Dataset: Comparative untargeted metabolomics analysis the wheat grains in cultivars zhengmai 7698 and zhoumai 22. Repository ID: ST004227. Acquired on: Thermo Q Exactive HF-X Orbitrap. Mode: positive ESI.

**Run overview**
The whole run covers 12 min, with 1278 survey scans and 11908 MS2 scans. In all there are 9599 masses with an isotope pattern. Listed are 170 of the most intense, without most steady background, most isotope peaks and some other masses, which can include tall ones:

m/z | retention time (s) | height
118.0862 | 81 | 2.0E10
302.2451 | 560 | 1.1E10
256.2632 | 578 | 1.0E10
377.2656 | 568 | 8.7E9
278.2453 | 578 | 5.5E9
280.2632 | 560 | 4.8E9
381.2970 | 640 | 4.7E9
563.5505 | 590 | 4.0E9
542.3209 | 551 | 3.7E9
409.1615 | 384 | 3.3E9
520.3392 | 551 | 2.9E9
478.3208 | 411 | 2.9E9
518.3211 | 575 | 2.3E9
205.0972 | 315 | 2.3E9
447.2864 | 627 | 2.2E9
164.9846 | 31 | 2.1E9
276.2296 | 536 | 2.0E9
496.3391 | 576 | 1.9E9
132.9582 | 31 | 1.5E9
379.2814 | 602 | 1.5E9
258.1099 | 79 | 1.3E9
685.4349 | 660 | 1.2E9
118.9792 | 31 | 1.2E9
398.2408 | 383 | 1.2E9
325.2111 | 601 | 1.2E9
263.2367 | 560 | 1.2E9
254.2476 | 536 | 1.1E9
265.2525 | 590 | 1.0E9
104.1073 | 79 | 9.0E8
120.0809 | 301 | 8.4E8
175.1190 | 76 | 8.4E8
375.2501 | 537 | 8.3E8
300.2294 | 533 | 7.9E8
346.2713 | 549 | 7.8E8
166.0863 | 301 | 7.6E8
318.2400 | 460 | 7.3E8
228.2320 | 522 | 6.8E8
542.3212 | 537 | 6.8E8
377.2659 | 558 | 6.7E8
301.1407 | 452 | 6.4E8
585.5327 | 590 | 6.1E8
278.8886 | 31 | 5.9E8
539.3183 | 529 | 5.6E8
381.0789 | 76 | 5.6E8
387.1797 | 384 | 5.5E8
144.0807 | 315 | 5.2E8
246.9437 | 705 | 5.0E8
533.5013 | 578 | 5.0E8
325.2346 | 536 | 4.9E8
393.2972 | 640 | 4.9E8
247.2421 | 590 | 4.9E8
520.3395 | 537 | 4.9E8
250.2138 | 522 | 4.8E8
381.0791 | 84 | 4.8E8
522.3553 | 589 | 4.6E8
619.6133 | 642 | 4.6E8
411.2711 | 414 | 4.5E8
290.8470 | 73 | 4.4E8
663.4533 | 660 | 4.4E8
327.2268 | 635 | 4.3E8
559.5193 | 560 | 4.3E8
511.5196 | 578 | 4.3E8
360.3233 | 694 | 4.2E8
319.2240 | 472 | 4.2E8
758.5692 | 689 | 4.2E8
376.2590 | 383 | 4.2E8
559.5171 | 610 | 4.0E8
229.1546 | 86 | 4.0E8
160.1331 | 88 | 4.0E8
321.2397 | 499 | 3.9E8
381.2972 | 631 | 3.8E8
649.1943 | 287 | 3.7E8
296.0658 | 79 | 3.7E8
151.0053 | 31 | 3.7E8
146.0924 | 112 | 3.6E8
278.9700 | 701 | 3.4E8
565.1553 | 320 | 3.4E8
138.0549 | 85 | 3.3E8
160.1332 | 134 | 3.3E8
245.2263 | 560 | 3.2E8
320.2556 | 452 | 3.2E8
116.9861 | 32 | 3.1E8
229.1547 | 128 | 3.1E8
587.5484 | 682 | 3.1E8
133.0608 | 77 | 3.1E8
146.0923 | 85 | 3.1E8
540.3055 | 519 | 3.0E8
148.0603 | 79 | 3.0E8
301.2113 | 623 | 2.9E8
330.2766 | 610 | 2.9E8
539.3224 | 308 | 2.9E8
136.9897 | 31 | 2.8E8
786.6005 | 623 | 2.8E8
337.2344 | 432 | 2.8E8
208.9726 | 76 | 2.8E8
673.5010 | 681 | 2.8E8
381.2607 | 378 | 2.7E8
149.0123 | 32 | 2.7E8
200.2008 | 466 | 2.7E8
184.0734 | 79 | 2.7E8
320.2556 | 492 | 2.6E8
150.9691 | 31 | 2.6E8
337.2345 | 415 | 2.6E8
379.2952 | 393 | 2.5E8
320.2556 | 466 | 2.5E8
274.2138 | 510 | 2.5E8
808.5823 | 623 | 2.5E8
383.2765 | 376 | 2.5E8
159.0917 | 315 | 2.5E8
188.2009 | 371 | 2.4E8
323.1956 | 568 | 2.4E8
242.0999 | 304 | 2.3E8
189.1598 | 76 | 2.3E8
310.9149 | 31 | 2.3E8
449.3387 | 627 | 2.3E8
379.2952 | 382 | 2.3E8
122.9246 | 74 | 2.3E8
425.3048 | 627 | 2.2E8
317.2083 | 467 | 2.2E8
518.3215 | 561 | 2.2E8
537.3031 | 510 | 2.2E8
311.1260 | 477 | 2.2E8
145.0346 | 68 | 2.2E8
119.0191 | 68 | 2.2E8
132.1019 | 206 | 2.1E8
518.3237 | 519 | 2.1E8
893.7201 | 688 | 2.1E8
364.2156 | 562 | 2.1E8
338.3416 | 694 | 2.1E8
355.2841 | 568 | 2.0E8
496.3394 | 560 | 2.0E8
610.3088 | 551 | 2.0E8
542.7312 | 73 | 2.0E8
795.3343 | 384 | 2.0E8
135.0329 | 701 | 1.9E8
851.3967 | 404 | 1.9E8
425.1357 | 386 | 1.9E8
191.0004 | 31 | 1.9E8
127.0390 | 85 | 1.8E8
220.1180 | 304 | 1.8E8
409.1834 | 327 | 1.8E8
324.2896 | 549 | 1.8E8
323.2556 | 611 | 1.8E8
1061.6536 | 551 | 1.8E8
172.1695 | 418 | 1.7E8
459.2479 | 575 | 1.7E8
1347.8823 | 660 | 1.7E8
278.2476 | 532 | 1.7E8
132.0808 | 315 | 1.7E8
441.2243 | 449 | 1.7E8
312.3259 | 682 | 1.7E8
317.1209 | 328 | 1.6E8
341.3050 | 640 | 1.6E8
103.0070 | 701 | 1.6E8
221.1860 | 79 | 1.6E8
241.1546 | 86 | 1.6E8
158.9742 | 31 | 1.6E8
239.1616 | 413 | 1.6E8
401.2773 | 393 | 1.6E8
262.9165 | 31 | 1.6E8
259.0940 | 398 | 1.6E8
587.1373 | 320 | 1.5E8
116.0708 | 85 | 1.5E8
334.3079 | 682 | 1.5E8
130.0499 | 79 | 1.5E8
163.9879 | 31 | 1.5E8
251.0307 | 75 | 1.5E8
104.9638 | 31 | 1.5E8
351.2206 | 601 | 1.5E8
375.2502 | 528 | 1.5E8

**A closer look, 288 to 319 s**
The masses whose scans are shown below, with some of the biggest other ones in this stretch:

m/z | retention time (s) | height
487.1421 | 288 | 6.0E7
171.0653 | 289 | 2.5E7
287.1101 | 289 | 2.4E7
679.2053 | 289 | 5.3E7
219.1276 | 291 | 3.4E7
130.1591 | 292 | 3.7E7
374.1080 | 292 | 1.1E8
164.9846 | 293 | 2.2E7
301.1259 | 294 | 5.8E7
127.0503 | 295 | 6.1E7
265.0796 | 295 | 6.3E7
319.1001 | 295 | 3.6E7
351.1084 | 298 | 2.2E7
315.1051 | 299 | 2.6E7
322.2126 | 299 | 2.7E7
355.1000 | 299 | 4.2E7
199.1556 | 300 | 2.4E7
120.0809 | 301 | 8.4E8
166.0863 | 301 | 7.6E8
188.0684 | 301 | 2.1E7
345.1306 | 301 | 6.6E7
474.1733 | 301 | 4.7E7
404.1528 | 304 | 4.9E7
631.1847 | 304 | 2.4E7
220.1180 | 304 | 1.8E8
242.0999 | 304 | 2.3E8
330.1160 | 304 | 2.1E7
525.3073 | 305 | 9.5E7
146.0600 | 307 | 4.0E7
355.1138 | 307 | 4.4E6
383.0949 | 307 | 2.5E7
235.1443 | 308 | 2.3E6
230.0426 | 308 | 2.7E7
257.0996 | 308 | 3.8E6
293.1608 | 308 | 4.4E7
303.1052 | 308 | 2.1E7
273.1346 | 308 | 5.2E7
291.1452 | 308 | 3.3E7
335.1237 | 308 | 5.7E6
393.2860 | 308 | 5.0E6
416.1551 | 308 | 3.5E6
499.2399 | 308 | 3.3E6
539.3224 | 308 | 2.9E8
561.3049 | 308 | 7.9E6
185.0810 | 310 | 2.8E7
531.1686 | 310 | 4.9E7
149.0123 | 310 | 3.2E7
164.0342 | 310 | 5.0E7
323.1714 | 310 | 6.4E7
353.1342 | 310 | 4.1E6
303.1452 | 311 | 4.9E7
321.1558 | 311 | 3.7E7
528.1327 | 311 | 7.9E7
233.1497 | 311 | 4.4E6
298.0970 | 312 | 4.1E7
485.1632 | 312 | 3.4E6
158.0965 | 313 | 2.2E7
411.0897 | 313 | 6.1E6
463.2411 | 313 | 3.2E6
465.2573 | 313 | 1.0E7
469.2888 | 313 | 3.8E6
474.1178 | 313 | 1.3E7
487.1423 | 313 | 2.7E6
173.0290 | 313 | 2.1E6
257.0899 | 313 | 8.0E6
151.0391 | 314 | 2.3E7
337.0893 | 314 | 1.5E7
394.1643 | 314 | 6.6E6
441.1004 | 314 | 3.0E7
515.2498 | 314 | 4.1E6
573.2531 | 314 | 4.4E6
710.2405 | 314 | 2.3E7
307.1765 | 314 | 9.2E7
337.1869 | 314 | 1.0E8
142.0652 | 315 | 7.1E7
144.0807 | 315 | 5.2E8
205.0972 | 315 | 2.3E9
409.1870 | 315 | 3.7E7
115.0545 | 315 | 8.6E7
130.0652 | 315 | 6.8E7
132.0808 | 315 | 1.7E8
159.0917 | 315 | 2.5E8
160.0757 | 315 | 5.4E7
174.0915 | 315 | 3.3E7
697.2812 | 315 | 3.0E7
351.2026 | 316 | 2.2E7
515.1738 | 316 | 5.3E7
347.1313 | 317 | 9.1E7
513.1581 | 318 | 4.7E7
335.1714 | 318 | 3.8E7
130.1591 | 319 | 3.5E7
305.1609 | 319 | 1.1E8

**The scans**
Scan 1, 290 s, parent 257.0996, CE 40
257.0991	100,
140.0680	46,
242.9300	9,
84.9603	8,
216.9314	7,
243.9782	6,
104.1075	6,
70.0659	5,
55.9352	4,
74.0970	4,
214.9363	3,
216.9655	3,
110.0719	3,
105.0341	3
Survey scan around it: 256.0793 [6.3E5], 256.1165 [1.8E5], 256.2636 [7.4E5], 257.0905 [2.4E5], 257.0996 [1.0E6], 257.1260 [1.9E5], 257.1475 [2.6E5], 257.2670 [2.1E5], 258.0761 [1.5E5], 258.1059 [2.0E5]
Low-mass fragments fit 110.0719 C5H8N3+, 104.1075 C5H14NO+, 74.0970 C4H12N+. The spectrum may be mixed.

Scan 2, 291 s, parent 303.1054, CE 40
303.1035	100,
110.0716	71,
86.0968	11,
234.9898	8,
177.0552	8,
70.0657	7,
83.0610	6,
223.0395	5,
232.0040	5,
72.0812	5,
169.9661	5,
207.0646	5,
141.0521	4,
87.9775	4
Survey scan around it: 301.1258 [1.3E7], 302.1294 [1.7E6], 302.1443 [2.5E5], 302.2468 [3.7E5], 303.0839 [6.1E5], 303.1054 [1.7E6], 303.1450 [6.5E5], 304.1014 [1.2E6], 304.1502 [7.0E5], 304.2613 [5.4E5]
Low-mass fragments fit 110.0716 C5H8N3+, 86.0968 C5H12N+, 83.0610 C4H7N2+, 72.0812 C4H10N+, 70.0657 C4H8N+. The spectrum may be mixed.

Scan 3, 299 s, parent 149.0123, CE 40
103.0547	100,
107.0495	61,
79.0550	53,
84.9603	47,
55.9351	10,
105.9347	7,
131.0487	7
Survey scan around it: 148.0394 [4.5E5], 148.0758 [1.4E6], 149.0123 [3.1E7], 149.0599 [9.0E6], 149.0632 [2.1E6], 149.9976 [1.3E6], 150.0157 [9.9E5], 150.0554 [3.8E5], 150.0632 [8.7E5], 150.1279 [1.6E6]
Unassigned.

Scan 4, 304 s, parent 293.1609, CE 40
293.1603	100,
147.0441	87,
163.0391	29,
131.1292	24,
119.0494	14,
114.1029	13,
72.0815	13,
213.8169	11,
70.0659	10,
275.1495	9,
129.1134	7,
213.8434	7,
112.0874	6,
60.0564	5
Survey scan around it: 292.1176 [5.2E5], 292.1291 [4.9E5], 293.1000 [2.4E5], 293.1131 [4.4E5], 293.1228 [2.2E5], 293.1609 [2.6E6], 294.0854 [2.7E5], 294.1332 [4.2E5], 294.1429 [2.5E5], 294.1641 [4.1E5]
C14H21N4O3+; most likely C14H20N4O3 as [M+H]+. No structure assigned.
Peak assignments: m/z 293.1603 precursor | m/z 163.0391 C9H7O3+ | m/z 147.0441 C9H7O2+ | m/z 131.1292 C5H15N4+ | m/z 129.1134 C5H13N4+ | m/z 119.0494 C8H7O+ | m/z 114.1029 C5H12N3+ | m/z 112.0874 C5H10N3+ | m/z 72.0815 C4H10N+ | m/z 70.0659 C4H8N+

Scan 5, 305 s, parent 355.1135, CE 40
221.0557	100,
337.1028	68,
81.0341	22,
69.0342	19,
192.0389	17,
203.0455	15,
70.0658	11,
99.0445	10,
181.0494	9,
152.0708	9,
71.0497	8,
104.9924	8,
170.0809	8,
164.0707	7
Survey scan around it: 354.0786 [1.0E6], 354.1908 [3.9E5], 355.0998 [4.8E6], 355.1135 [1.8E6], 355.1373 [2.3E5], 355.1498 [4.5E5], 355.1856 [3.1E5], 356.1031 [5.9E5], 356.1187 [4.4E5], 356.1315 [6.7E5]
C15H19N2O8+; most likely C15H18N2O8 as [M+H]+. No structure assigned.
Peak assignments: m/z 221.0557 C10H9N2O4+ | m/z 203.0455 C10H7N2O3+ | m/z 181.0494 C9H9O4+ | m/z 170.0809 C8H12NO3+ | m/z 164.0707 C9H10NO2+ | m/z 152.0708 C8H10NO2+ | m/z 99.0445 C5H7O2+ | m/z 81.0341 C5H5O+ | m/z 71.0497 C4H7O+ | m/z 70.0658 C4H8N+ | m/z 69.0342 C4H5O+

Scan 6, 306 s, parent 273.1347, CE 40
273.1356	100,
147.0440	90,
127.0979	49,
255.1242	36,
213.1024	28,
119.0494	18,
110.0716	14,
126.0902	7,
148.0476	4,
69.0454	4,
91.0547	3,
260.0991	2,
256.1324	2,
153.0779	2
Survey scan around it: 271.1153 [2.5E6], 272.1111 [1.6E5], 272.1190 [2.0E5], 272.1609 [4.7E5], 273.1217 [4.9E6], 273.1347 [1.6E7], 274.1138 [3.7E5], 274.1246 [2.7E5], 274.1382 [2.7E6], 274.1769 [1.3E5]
Level 3: related to the [M+H]+ ion of Coumaroyl agmatine, NC(N)=NCCCCNC(=O)C=Cc1ccc(O)cc1, with -H4 (-4.0313 Da). Likely C14H16N4O2, observed as [M+H]+. The scaffold is a hypothesis.
Peak assignments: m/z 273.1356 precursor | m/z 213.1024 C13H13N2O+ | m/z 147.0440 C9H7O2+ | m/z 127.0979 C5H11N4+ | m/z 119.0494 C8H7O+ | m/z 110.0716 C5H8N3+ | m/z 91.0547 C7H7+

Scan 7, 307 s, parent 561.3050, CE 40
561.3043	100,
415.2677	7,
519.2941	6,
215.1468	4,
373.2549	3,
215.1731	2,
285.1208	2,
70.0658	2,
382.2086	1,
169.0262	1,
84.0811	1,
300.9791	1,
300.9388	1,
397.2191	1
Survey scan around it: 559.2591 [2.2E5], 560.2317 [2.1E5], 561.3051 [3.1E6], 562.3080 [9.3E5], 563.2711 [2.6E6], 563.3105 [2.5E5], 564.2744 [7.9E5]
C30H42N4NaO5+; most likely C30H42N4O5 as [M+Na]+. No structure assigned. Another ion of the same compound would help confirm this.
Peak assignments: m/z 561.3043 precursor | m/z 519.2941 C28H40N4NaO4+ | m/z 415.2677 C21H36N4NaO3+ | m/z 373.2549 C27H33O+ | m/z 169.0262 C9H6NaO2+ | m/z 84.0811 C5H10N+ | m/z 70.0658 C4H8N+

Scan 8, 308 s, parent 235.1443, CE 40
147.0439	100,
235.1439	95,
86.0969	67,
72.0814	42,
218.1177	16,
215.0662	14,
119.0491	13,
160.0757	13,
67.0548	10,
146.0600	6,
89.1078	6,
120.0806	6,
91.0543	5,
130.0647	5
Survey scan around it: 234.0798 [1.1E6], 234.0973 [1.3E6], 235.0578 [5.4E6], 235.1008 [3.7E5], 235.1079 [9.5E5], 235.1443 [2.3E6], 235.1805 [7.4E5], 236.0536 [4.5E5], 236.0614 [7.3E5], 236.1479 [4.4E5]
C13H19N2O2+; most likely C13H18N2O2 as [M+H]+. No structure assigned.
Chance of each structure for C13H18N2O2 [M+H]+: Coumaroyl putrescin, NCCCCNC(=O)C=Cc1ccc(O)cc1 0.06 | N-(4-aminobutyl)-3-(3-hydroxyphenyl)prop-2-enamide, NCCCCNC(=O)C=Cc1cccc(O)c1 0.05 | none of these 0.89
Peak assignments: m/z 235.1439 precursor | m/z 218.1177 C13H16NO2+ | m/z 160.0757 C10H10NO+ | m/z 147.0439 C9H7O2+ | m/z 146.0600 C9H8NO+ | m/z 130.0647 C9H8N+ | m/z 120.0806 C8H10N+ | m/z 119.0491 C8H7O+ | m/z 91.0543 C7H7+ | m/z 89.1078 C4H13N2+ | m/z 86.0969 C5H12N+ | m/z 72.0814 C4H10N+ | m/z 67.0548 C5H7+

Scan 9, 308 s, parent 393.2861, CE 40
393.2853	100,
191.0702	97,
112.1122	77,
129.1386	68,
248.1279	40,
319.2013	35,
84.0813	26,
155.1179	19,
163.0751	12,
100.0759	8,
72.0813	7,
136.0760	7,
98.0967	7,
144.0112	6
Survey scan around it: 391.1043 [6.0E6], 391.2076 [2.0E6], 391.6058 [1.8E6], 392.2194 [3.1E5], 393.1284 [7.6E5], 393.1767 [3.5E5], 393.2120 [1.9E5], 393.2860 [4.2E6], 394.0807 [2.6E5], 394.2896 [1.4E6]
C21H37N4O3+; most likely C21H36N4O3 as [M+H]+. No structure assigned.
Chance of each structure for C21H36N4O3 [M+H]+: COc1ccc(C=CC(=O)NCCCNCCCCNCCCN)cc1OC (in silico) 0.15 | none of these 0.85
Peak assignments: m/z 393.2853 precursor | m/z 191.0702 C11H11O3+ | m/z 163.0751 C10H11O2+ | m/z 155.1179 C8H15N2O+ | m/z 136.0760 C8H10NO+ | m/z 129.1386 C7H17N2+ | m/z 112.1122 C7H14N+ | m/z 100.0759 C5H10NO+ | m/z 98.0967 C6H12N+ | m/z 84.0813 C5H10N+ | m/z 72.0813 C4H10N+

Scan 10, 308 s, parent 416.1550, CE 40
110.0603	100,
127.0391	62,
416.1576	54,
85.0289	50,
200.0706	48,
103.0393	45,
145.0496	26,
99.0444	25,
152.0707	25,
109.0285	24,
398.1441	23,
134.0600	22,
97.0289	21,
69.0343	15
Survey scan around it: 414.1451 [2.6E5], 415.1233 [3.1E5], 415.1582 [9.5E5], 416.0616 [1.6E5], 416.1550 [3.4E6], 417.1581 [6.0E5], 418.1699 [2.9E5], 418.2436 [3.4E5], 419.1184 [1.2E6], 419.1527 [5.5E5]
The ion is C18H26NO10+. Class: Saccharolipids.
Peak assignments: m/z 416.1576 precursor | m/z 200.0706 C12H10NO2+ | m/z 152.0707 C8H10NO2+ | m/z 145.0496 C6H9O4+ | m/z 134.0600 C8H8NO+ | m/z 127.0391 C6H7O3+ | m/z 110.0603 C6H8NO+ | m/z 109.0285 C6H5O2+ | m/z 103.0393 C4H7O3+ | m/z 99.0444 C5H7O2+ | m/z 97.0289 C5H5O2+ | m/z 85.0289 C4H5O2+ | m/z 69.0343 C4H5O+

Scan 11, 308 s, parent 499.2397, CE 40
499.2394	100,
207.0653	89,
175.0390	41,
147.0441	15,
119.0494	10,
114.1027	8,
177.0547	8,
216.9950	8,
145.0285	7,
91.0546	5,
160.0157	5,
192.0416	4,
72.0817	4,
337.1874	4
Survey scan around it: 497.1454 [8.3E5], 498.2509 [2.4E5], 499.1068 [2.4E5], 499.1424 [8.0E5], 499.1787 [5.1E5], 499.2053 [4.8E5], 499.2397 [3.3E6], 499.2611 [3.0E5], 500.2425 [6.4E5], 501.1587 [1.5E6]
C22H35N4O9+; most likely C22H34N4O9 as [M+H]+. No structure assigned.
Peak assignments: m/z 499.2394 precursor | m/z 207.0653 C11H11O4+ | m/z 192.0416 C8H6N3O3+ | m/z 177.0547 C10H9O3+ | m/z 175.0390 C10H7O3+ | m/z 147.0441 C9H7O2+ | m/z 145.0285 C9H5O2+ | m/z 119.0494 C8H7O+ | m/z 114.1027 C5H12N3+ | m/z 91.0546 C7H7+ | m/z 72.0817 C4H10N+

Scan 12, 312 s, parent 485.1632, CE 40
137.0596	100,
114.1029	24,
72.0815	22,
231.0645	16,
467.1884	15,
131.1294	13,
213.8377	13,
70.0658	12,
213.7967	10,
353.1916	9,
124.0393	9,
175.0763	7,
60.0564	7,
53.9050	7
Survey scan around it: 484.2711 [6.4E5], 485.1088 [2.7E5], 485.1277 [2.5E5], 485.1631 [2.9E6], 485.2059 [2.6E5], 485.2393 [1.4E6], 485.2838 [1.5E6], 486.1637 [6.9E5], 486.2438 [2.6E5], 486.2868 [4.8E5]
Low-mass fragments fit 131.1294 C5H15N4+, 124.0393 C6H6NO2+, 114.1029 C5H12N3+, 72.0815 C4H10N+, 70.0658 C4H8N+. Candidate ion formulas, none certain: C18H25N6O10+ 0.10. The spectrum may be mixed.

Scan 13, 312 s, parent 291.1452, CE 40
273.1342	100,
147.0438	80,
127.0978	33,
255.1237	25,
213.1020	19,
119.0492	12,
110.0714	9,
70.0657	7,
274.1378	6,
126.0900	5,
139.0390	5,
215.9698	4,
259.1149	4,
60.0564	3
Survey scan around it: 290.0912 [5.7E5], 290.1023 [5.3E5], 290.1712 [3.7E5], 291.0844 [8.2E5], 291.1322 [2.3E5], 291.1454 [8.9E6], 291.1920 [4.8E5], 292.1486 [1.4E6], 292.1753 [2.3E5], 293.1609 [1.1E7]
Best ion formula, uncertain: C14H19N4O3+.
Peak assignments: m/z 213.1020 C13H13N2O+ | m/z 147.0438 C9H7O2+ | m/z 139.0390 C7H7O3+ | m/z 127.0978 C5H11N4+ | m/z 119.0492 C8H7O+ | m/z 110.0714 C5H8N3+ | m/z 70.0657 C4H8N+

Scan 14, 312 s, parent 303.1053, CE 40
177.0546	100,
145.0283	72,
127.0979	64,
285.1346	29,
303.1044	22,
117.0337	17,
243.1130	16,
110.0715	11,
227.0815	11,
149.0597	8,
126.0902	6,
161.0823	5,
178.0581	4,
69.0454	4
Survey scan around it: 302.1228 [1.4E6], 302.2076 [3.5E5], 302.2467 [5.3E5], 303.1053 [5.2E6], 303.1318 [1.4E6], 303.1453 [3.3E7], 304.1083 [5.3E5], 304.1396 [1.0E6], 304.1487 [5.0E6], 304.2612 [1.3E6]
C11H20NaO8+; most likely C11H20O8 as [M+Na]+. No structure assigned. This scan alone may not settle the call. The spectrum may be mixed.
Peak assignments: m/z 303.1044 precursor | m/z 177.0546 C10H9O3+ | m/z 161.0823 C7H13O4+ | m/z 149.0597 C9H9O2+ | m/z 145.0283 C9H5O2+ | m/z 117.0337 C8H5O+

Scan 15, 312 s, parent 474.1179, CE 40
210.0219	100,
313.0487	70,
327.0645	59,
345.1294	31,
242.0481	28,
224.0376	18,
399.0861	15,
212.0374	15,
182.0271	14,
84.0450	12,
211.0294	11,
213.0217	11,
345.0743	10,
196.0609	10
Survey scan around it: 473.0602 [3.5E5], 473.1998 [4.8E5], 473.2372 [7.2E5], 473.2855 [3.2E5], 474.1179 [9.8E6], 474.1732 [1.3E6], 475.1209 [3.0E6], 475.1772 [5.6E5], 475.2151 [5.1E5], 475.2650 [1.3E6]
C18H24N3O10S+; most likely C18H23N3O10S as [M+H]+. No structure assigned.
Peak assignments: m/z 399.0861 C16H19N2O8S+ | m/z 345.1294 C14H21N2O8+ | m/z 327.0645 C13H15N2O6S+ | m/z 313.0487 C12H13N2O6S+ | m/z 213.0217 C9H9O4S+ | m/z 210.0219 C9H8NO3S+ | m/z 196.0609 C9H10NO4+ | m/z 182.0271 C8H8NO2S+ | m/z 84.0450 C4H6NO+

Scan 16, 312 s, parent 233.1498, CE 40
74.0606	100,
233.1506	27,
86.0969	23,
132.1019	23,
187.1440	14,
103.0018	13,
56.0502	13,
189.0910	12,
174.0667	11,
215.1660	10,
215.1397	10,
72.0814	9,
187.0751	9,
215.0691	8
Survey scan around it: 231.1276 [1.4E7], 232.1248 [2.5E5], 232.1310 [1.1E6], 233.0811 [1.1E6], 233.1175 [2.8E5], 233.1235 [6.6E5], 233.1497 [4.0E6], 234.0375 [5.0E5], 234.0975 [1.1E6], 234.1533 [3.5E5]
C10H21N2O4+; most likely C10H20N2O4 as [M+H]+. No structure assigned. Class: Carboxylic acids and derivatives.
Peak assignments: m/z 233.1506 precursor | m/z 215.1397 C10H19N2O3+ | m/z 187.1440 C9H19N2O2+ | m/z 132.1019 C6H14NO2+ | m/z 86.0969 C5H12N+ | m/z 74.0606 C3H8NO+ | m/z 72.0814 C4H10N+ | m/z 56.0502 C3H6N+

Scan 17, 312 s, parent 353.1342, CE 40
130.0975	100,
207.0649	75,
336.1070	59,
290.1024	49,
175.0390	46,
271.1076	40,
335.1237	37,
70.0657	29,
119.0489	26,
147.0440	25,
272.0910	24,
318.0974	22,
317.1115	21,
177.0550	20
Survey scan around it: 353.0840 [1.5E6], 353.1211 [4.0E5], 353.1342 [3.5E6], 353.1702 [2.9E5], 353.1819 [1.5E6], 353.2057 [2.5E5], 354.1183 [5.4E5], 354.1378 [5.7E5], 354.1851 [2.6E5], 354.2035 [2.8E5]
The ion is C16H21N2O7+. Another ion of the same compound would help confirm this. The spectrum may be mixed.
Peak assignments: m/z 335.1237 C16H19N2O6+ | m/z 318.0974 C16H16NO6+ | m/z 290.1024 C15H16NO5+ | m/z 271.1076 C15H15N2O3+ | m/z 207.0649 C11H11O4+ | m/z 177.0550 C10H9O3+ | m/z 175.0390 C10H7O3+ | m/z 147.0440 C9H7O2+ | m/z 119.0489 C8H7O+ | m/z 70.0657 C4H8N+

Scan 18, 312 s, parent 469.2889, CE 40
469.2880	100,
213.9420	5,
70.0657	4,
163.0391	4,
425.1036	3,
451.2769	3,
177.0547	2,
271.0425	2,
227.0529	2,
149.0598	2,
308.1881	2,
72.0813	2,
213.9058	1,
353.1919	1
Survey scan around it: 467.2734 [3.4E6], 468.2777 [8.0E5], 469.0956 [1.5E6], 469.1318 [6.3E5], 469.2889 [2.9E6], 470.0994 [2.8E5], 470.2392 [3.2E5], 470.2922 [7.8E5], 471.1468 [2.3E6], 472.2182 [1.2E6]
Low-mass fragments fit 72.0813 C4H10N+, 70.0657 C4H8N+.

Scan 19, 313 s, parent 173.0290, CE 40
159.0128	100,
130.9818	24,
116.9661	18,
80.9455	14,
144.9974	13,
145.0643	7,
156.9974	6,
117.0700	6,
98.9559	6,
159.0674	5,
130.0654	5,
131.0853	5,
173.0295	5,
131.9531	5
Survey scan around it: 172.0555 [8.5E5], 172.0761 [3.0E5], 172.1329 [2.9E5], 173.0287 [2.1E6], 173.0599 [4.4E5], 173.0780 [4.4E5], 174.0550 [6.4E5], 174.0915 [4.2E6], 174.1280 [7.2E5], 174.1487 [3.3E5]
Likely magnesium adduct ion: MgC4H6N4ONa+.

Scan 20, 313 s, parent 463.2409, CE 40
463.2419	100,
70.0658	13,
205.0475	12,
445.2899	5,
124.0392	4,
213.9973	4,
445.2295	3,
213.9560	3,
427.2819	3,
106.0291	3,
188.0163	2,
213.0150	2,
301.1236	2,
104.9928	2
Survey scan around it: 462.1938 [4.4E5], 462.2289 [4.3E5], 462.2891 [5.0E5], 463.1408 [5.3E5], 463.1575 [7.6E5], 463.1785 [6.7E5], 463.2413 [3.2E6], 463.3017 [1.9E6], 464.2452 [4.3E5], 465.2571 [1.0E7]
Low-mass fragments fit 70.0658 C4H8N+. The spectrum may be mixed.

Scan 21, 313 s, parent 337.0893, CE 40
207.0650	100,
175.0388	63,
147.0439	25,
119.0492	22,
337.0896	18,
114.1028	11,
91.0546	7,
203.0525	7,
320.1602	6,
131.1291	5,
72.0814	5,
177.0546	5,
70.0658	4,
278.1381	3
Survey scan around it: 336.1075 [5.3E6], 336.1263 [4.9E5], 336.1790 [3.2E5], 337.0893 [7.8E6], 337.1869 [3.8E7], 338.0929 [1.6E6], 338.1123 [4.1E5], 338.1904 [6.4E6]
Best ion formula, uncertain: C14H18NaO8+. The spectrum may be mixed.
Peak assignments: m/z 337.0896 precursor | m/z 207.0650 C11H11O4+ | m/z 203.0525 C6H12NaO6+ | m/z 177.0546 C10H9O3+ | m/z 175.0388 C10H7O3+ | m/z 147.0439 C9H7O2+ | m/z 119.0492 C8H7O+ | m/z 91.0546 C7H7+

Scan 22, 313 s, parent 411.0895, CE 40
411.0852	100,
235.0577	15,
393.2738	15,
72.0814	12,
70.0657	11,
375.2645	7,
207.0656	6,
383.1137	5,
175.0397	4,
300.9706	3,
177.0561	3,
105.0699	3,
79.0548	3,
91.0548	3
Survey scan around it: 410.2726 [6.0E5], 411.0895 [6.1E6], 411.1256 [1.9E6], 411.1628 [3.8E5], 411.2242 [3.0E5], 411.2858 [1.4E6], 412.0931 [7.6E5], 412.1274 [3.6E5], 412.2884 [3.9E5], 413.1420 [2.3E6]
Neutral losses: C6H8O6 to 235.0577. Low-mass fragments fit 105.0699 C8H9+, 91.0548 C7H7+, 79.0548 C6H7+, 72.0814 C4H10N+, 70.0657 C4H8N+.

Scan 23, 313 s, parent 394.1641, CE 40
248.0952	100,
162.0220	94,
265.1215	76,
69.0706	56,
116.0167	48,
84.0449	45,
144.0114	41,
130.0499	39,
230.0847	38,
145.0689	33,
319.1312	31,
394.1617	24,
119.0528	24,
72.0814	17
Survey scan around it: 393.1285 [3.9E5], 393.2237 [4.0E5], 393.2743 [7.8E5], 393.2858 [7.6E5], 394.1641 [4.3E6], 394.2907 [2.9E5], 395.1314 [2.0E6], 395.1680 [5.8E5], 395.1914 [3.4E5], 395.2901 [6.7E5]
[M+H]+ of C15H27N3O7S; a weak lead is NC(CCC(=O)NC(CSCCCCCO)C(=O)NCC(=O)O)C(=O)O or something close to it.
Chance of each structure for C15H27N3O7S [M+H]+: NC(CCC(=O)NC(CSCCCCCO)C(=O)NCC(=O)O)C(=O)O 0.11 | CCCC(O)CSCC(NC(=O)CCC(N)C(=O)O)C(=O)NCC(=O)O 0.06 | none of these 0.83
Peak assignments: m/z 394.1617 precursor | m/z 265.1215 C10H21N2O4S+ | m/z 248.0952 C10H18NO4S+ | m/z 230.0847 C10H16NO3S+ | m/z 162.0220 C5H8NO3S+ | m/z 145.0689 C7H13OS+ | m/z 144.0114 C5H6NO2S+ | m/z 130.0499 C5H8NO3+ | m/z 119.0528 C5H11OS+ | m/z 116.0167 C4H6NOS+ | m/z 84.0449 C4H6NO+ | m/z 72.0814 C4H10N+ | m/z 69.0706 C5H9+

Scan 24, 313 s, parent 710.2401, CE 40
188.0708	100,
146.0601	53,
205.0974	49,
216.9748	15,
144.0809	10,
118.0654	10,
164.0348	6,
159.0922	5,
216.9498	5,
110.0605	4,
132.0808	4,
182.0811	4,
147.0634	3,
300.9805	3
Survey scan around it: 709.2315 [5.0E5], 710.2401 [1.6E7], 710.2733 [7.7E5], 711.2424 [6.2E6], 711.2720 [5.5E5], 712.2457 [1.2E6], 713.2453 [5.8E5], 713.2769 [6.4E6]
Low-mass fragments fit 159.0922 C10H11N2+, 144.0809 C10H10N+, 118.0654 C8H8N+.

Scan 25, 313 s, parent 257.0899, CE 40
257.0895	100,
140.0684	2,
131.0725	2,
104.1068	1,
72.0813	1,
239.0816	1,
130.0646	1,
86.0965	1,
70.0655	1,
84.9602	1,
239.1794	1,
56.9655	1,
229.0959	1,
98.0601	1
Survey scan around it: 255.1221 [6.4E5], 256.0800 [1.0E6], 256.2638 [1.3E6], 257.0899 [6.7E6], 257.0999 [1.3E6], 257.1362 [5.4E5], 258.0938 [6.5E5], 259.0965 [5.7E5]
The ion is C12H14N2NaO3+. Another ion of the same compound would help confirm this.

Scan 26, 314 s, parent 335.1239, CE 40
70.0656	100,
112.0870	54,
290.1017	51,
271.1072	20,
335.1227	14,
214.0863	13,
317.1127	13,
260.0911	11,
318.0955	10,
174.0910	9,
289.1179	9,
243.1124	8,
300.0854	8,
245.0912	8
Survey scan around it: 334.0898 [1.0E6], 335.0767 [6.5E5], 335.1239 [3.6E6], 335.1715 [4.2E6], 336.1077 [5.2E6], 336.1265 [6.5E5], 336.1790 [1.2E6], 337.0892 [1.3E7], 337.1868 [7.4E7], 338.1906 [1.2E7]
Best ion formula, uncertain: C16H19N2O6+. The spectrum may be mixed.

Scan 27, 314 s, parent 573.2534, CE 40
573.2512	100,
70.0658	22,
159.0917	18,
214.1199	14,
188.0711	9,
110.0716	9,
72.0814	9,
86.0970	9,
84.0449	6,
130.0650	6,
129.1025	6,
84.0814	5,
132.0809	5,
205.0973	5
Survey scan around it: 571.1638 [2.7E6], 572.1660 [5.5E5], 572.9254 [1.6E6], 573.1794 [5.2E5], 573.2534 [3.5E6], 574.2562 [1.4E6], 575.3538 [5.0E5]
Low-mass fragments fit 159.0917 C10H11N2+, 132.0809 C9H10N+, 130.0650 C9H8N+, 129.1025 C6H13N2O+, 110.0716 C5H8N3+, 86.0970 C5H12N+, 84.0814 C5H10N+, 84.0449 C4H6NO+, 72.0814 C4H10N+, 70.0658 C4H8N+.

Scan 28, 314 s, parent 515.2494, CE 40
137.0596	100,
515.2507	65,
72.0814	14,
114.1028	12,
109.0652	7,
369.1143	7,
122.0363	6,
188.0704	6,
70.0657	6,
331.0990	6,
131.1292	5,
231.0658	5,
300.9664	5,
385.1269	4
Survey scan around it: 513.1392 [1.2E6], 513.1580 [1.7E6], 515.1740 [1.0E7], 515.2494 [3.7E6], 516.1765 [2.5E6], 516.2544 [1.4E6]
Low-mass fragments fit 131.1292 C5H15N4+, 114.1028 C5H12N3+, 109.0652 C7H9O+, 72.0814 C4H10N+, 70.0657 C4H8N+. The spectrum may be mixed.

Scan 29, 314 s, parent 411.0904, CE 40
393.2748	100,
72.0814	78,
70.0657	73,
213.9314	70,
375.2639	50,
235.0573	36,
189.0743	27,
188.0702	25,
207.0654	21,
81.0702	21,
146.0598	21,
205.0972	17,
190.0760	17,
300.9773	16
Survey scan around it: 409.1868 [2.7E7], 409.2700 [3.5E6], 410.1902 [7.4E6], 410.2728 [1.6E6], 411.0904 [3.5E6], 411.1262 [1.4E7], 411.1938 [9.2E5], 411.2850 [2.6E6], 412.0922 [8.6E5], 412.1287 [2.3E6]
Low-mass fragments fit 81.0702 C6H9+, 72.0814 C4H10N+, 70.0657 C4H8N+. The spectrum may be mixed.

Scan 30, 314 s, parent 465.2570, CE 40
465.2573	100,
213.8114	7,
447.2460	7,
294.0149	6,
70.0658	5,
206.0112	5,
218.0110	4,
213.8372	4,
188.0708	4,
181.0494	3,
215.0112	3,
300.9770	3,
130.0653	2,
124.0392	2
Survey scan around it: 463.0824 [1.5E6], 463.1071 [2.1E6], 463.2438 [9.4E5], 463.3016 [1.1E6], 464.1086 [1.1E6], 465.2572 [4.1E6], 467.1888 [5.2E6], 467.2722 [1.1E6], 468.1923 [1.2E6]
Low-mass fragments fit 130.0653 C9H8N+, 70.0658 C4H8N+.

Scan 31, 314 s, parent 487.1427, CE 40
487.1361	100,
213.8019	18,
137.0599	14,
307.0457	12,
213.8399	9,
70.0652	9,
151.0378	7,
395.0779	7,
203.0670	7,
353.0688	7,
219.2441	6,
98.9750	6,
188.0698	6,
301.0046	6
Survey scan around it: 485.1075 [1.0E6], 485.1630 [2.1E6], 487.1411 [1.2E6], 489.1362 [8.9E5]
Low-mass fragments fit 70.0652 C4H8N+.

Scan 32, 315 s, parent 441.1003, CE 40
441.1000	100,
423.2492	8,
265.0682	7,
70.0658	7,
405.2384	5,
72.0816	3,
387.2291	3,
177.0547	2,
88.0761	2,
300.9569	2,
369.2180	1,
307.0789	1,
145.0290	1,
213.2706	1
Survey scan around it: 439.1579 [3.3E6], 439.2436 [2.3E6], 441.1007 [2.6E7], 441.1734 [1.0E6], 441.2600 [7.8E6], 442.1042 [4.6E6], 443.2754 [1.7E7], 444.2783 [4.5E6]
Neutral losses: C6H8O6 to 265.0682. Low-mass fragments fit 88.0761 C4H10NO+, 72.0816 C4H10N+, 70.0658 C4H8N+.

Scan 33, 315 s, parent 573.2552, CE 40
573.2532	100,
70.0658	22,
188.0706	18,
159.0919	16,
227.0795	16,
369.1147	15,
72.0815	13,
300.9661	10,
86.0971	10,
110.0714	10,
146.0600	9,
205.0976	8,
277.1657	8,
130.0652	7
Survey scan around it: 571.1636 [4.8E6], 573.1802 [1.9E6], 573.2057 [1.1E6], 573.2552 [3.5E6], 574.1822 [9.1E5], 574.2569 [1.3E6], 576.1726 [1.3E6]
Low-mass fragments fit 159.0919 C10H11N2+, 130.0652 C9H8N+, 110.0714 C5H8N3+, 86.0971 C5H12N+, 72.0815 C4H10N+, 70.0658 C4H8N+.

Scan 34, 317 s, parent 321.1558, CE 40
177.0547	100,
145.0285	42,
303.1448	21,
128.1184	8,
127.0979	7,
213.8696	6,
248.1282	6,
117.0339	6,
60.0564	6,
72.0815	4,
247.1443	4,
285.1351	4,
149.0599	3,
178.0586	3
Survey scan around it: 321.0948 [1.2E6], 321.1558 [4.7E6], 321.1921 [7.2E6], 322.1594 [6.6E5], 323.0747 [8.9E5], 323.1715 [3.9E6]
Best ion formula, uncertain: C15H21N4O4+. The spectrum may be mixed.
Peak assignments: m/z 248.1282 C14H18NO3+ | m/z 177.0547 C10H9O3+ | m/z 145.0285 C9H5O2+ | m/z 128.1184 C6H14N3+ | m/z 127.0979 C5H11N4+ | m/z 117.0339 C8H5O+ | m/z 72.0815 C4H10N+

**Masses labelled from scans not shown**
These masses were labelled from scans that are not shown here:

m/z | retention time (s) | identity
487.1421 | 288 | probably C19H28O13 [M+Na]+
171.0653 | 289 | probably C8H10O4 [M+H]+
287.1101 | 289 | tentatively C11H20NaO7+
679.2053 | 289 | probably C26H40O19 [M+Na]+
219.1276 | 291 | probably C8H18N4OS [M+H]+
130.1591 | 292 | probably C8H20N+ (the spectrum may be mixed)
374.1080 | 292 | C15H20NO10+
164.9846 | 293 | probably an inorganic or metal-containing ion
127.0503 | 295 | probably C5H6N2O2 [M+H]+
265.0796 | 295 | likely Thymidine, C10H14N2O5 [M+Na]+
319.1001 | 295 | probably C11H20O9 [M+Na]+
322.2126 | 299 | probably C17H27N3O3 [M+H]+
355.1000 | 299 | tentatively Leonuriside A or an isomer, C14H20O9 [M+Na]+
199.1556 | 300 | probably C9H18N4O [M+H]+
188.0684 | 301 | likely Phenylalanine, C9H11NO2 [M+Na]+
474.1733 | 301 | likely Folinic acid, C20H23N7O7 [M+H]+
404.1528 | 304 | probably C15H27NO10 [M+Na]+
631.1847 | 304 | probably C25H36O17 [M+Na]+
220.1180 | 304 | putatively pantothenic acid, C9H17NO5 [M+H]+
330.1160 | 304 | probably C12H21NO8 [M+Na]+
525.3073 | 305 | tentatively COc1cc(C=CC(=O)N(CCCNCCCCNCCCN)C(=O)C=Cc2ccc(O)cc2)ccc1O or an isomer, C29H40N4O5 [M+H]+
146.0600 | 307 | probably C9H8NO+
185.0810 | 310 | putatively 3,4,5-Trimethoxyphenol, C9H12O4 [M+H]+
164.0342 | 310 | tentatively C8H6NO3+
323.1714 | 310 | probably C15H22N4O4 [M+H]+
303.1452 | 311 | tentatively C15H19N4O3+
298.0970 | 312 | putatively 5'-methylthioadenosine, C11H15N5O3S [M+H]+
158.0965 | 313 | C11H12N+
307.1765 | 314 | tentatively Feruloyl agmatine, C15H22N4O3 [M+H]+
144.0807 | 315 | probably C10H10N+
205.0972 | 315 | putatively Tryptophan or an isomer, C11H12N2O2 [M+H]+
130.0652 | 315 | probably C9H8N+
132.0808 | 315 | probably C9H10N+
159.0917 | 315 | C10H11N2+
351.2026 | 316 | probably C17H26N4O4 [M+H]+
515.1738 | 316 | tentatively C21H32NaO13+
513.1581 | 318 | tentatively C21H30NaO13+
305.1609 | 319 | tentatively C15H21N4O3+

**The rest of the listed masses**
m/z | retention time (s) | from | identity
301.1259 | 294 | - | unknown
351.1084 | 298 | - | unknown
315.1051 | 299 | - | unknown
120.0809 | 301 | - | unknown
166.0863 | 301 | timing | probably [M+H]+ of the molecule that gives 188.0684 (likely Phenylalanine)
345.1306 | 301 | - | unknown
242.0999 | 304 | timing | probably [M+Na]+ of the molecule that gives 220.1180 (putatively pantothenic acid)
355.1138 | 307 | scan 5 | probably C15H18N2O8 [M+H]+
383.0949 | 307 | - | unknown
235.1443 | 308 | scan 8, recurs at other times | probably C13H18N2O2 [M+H]+ (perhaps background, or a peak's tail)
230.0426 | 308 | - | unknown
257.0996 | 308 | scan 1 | unknown
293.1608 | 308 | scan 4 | probably C14H20N4O3 [M+H]+
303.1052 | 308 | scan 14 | probably C11H20O8 [M+Na]+ (the spectrum may be mixed)
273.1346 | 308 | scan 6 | probably C14H16N4O2 [M+H]+
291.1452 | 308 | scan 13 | tentatively C14H19N4O3+
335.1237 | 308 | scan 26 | tentatively C16H19N2O6+ (the spectrum may be mixed)
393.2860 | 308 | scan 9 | probably C21H36N4O3 [M+H]+
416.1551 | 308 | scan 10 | C18H26NO10+
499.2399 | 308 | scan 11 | probably C22H34N4O9 [M+H]+
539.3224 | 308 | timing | probably [M+H]+ of the molecule that gives 561.3049 (C30H42N4O5)
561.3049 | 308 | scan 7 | probably C30H42N4O5 [M+Na]+
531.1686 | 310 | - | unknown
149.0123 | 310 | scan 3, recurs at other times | unknown (perhaps background, or a peak's tail)
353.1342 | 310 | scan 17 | probably C16H21N2O7+ (the spectrum may be mixed)
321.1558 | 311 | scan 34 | tentatively C15H21N4O4+ (the spectrum may be mixed)
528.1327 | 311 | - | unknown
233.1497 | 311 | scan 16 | probably C10H20N2O4 [M+H]+
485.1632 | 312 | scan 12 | unknown
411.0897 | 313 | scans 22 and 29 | unknown
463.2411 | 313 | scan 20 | unknown
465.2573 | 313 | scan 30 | unknown
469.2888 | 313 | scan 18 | unknown
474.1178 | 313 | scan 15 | probably C18H23N3O10S [M+H]+
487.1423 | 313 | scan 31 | unknown
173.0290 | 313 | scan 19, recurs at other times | probably a magnesium adduct ion (perhaps background, or a peak's tail)
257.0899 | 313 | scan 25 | probably C12H14N2NaO3+
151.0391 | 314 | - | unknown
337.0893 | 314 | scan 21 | tentatively C14H18NaO8+ (the spectrum may be mixed)
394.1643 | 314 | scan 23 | tentatively NC(CCC(=O)NC(CSCCCCCO)C(=O)NCC(=O)O)C(=O)O or an isomer, C15H27N3O7S [M+H]+
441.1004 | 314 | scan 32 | unknown
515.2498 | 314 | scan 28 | unknown
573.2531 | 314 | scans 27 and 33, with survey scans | probably an isotope peak of 572.9256
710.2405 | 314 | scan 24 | unknown
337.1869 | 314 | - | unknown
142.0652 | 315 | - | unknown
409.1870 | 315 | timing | probably [2M+H]+ of the molecule that gives 205.0972 (putatively Tryptophan or an isomer)
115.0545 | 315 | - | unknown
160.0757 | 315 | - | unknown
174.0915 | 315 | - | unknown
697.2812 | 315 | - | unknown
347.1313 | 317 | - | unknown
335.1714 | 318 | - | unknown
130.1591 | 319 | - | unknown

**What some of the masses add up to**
- At 301 s, 2 masses probably come from one molecule, likely Phenylalanine (C9H11NO2): 188.0684 [M+Na]+ and 166.0863 [M+H]+.
- At 304 s, 2 masses probably come from one molecule, putatively pantothenic acid (C9H17NO5): 220.1180 [M+H]+ and 242.0999 [M+Na]+.
- At 308 s, 2 masses probably come from one molecule, C30H42N4O5: 561.3049 [M+Na]+ and 539.3224 [M+H]+.
- At 315 s, 2 masses probably come from one molecule, putatively Tryptophan or an isomer (C11H12N2O2): 205.0972 [M+H]+ and 409.1870 [2M+H]+.